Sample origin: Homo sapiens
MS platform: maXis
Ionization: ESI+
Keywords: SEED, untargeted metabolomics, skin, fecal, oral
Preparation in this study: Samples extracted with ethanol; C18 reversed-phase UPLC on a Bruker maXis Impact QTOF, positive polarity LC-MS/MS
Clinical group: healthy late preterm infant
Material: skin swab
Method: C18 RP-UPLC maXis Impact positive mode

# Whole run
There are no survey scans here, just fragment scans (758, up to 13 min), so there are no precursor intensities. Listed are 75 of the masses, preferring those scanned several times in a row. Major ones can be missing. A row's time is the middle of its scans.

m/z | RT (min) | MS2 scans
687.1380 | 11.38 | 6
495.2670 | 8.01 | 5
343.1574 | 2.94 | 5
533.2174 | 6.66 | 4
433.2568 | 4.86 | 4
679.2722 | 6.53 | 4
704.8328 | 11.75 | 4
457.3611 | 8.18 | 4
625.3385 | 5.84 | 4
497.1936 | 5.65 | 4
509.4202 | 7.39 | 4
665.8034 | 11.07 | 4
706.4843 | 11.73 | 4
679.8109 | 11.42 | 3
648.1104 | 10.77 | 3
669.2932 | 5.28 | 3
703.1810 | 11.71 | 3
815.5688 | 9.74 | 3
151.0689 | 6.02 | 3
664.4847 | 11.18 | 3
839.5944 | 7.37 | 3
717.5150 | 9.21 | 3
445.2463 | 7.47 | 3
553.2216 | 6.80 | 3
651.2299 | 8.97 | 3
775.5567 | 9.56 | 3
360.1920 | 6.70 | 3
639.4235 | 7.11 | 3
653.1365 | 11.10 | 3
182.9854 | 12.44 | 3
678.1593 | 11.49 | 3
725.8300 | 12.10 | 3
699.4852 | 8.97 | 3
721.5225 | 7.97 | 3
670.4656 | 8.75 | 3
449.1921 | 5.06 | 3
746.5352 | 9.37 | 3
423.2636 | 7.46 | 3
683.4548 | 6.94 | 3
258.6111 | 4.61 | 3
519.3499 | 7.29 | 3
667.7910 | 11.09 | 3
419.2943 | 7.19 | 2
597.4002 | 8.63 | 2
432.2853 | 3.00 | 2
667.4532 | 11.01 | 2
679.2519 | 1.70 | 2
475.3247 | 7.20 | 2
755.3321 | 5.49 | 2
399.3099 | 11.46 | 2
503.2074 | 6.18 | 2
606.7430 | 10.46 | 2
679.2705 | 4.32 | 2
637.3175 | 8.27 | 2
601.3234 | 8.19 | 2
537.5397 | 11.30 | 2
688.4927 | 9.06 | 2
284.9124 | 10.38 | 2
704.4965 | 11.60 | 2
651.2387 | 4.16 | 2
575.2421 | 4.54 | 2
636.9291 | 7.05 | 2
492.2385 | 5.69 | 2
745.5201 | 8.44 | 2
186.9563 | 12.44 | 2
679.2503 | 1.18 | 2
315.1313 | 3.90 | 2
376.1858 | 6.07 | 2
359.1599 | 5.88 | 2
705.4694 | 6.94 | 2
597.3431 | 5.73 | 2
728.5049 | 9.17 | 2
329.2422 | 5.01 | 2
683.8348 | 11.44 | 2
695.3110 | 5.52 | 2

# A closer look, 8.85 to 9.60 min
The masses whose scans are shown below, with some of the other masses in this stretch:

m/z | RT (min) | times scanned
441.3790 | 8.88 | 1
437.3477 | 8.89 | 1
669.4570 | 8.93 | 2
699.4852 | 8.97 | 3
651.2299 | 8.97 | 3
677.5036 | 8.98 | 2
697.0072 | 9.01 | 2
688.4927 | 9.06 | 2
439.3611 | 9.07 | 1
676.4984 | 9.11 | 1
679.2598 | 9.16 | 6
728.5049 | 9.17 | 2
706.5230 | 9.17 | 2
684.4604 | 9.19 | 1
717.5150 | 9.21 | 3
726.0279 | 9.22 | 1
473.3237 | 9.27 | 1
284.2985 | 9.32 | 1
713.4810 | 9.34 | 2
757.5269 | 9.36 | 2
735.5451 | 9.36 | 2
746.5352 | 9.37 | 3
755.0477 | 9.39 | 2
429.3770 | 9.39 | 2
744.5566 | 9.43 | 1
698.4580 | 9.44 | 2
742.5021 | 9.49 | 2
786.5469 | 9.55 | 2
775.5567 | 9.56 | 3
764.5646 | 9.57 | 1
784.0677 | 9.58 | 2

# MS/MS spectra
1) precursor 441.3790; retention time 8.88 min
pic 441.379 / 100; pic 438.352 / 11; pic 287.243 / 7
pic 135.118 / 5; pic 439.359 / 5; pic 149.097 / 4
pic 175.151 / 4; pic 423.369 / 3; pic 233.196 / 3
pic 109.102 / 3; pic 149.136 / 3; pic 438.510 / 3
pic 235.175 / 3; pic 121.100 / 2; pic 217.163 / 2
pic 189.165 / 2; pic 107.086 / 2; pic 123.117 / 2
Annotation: Mass differences fit H2O to 423.369. Low-mass fragments fit 135.118 C10H15+, 109.102 C8H13+.

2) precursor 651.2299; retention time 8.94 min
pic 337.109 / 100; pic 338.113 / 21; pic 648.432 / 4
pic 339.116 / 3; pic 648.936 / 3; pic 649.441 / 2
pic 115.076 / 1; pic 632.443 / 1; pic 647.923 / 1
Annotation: Formula candidates: C31H39O15+, score 0.35.

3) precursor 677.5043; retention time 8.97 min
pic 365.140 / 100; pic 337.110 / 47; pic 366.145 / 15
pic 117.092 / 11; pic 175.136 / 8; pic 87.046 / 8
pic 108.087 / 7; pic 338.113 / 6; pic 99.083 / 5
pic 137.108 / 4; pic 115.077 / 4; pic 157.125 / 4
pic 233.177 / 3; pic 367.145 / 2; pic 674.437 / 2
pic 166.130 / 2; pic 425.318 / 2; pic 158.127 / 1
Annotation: Best ion formula, uncertain: C37H70N2NaO7+. A better scan would help confirm this.

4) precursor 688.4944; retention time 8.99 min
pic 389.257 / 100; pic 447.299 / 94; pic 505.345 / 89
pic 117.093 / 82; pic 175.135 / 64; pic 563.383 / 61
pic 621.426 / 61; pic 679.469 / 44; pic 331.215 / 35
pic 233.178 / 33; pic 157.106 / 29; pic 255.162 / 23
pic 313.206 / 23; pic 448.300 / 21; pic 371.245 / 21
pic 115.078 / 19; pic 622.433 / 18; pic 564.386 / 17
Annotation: Best ion formula, uncertain: C37H70NO10+. Another ion of the same compound would help confirm this.
Fragment ions:
622.433 C35H60NO8+
563.383 C29H55O10+ (loss of C8H15N)
447.299 C23H43O8+
389.257 C20H37O7+
371.245 C20H35O6+
255.162 C14H23O4+
175.135 C9H19O3+
117.093 C6H13O2+

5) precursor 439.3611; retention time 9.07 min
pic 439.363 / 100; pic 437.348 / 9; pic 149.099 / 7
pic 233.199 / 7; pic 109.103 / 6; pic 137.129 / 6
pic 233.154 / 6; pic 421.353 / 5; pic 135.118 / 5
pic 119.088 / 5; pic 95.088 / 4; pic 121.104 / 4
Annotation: Composition C30H47O2+; not identified further. A better scan would help confirm this.

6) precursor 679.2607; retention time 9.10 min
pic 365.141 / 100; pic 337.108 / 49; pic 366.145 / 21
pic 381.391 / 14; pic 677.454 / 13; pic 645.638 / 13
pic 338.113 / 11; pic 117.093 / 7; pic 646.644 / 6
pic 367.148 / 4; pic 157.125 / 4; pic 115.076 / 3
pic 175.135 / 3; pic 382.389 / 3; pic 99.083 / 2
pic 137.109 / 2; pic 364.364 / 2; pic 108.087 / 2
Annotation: Low-mass fragments fit 117.093 C6H13O2+. Formula candidates: C33H43O15+, score 0.34.

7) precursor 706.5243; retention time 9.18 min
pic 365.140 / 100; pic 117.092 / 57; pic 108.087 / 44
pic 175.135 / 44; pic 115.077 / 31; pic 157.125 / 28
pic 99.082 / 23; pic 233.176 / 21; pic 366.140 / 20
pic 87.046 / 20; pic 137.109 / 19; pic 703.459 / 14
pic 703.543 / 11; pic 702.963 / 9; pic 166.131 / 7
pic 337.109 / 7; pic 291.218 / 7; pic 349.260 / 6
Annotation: Best ion formula, uncertain: C41H73NO6P+. Another ion of the same compound would help confirm this.

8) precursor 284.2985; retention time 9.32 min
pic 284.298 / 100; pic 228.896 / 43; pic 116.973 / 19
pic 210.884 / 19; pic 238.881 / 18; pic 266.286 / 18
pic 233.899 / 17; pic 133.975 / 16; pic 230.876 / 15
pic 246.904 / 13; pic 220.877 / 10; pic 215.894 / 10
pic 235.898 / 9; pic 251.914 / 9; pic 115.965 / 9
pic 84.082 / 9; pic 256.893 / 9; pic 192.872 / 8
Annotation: Best ion formula, uncertain: C18H38NO+. Much of the strong signal is not assigned to this ion.

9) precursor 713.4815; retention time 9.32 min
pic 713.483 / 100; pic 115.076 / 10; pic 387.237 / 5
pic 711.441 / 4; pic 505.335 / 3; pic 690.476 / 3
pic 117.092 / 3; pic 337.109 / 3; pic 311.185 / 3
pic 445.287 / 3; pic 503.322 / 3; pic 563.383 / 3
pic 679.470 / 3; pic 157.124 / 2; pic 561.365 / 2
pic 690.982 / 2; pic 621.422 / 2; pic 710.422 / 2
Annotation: Low-mass fragments fit 157.124 C9H17O2+.

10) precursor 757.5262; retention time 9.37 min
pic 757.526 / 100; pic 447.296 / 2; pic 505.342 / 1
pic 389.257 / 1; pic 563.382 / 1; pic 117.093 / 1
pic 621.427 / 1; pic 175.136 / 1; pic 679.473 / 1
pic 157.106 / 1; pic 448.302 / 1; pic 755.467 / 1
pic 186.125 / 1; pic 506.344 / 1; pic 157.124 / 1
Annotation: Best ion formula, uncertain: C42H75N2NaO6P+. Another ion of the same compound would help confirm this.
Fragment ions:
757.526 C42H75N2NaO6P+ precursor
186.125 C11H17NNa+
157.124 C9H17O2+
117.093 C6H13O2+

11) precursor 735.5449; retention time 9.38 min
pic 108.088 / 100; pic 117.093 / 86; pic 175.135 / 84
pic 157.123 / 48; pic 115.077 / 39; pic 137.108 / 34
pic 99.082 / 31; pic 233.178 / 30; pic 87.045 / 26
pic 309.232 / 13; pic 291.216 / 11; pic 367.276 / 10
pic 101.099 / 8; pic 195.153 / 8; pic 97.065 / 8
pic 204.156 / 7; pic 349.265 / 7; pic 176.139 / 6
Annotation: Best ion formula, uncertain: C42H76N2O6P+. A better scan would help confirm this.
Fragment ions:
157.123 C9H17O2+
117.093 C6H13O2+
115.077 C6H11O2+
99.082 C6H11O+
97.065 C6H9O+
87.045 C4H7O2+

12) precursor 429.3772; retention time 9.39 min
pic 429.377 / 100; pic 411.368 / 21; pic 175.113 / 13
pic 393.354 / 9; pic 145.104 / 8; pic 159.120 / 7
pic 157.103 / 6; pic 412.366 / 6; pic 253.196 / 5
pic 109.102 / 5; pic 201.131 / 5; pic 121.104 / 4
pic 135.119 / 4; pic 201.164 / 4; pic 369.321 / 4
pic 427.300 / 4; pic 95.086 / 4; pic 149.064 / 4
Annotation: Composition C29H49O2+; not identified further. A better scan would help confirm this.

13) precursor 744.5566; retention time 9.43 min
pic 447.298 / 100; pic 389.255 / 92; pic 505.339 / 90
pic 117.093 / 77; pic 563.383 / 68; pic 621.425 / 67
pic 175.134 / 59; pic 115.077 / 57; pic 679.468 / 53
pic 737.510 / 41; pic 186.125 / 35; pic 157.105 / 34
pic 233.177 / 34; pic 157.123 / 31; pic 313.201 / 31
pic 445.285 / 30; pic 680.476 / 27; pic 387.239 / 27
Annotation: Best ion formula, uncertain: C41H79NO8P+. A better scan would help confirm this.

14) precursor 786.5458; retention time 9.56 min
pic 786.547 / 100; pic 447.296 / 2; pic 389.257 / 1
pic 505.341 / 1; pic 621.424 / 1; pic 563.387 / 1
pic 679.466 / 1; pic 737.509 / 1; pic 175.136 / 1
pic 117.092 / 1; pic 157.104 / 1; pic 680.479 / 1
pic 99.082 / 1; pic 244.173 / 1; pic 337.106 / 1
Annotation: Best ion formula, uncertain: C44H78NNaO7P+. Another ion of the same compound would help confirm this.
Fragment ions:
786.547 C44H78NNaO7P+ precursor
244.173 C16H22NO+
117.092 C6H13O2+
99.082 C6H11O+

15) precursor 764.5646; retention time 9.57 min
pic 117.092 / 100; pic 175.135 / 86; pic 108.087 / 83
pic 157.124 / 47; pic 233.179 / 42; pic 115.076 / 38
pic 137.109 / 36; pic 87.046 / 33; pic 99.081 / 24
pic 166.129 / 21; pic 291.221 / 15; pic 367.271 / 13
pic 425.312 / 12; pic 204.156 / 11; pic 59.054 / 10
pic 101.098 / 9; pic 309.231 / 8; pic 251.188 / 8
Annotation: A weak lead: PC O-36:6, C44H78NO7P, [M+H]+. A better scan would help confirm this.
Fragment ions:
175.135 C9H19O3+
157.124 C9H17O2+
117.092 C6H13O2+
115.076 C6H11O2+
101.098 C6H13O+
99.081 C6H11O+
87.046 C4H7O2+

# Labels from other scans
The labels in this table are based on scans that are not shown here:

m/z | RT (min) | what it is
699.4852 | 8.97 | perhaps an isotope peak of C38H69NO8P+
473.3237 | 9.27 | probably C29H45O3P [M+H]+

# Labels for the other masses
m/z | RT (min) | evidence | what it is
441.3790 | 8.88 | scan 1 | unlabelled
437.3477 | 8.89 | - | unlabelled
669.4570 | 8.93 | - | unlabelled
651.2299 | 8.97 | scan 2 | unlabelled
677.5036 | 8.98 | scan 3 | tentatively C37H70N2NaO7+
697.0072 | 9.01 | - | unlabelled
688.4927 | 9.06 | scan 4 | tentatively C37H70NO10+
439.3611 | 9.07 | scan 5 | probably C30H47O2+
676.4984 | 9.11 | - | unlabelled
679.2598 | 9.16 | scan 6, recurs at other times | unlabelled (perhaps background, or a peak's tail)
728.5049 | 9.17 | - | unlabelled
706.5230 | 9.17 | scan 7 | tentatively C41H73NO6P+
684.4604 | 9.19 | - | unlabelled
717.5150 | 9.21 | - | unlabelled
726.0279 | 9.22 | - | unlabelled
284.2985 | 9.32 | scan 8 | tentatively C18H38NO+ (the spectrum may be mixed)
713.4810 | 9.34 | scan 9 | unlabelled
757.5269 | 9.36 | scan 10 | tentatively C42H75N2NaO6P+
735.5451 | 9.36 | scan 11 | tentatively C42H76N2O6P+
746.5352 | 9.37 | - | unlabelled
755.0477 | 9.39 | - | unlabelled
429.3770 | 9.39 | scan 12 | probably C29H49O2+
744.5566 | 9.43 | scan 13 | tentatively C41H79NO8P+
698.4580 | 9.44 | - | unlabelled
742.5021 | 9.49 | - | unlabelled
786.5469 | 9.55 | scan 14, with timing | probably [M+Na]+ of the molecule that gives 764.5646 (tentatively PC O-36:6)
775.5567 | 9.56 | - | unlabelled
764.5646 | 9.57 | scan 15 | tentatively PC O-36:6, C44H78NO7P [M+H]+
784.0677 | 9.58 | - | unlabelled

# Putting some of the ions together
- At 9.57 min, 2 masses probably come from one molecule, tentatively PC O-36:6 (C44H78NO7P): 764.5646 [M+H]+ and 786.5469 [M+Na]+.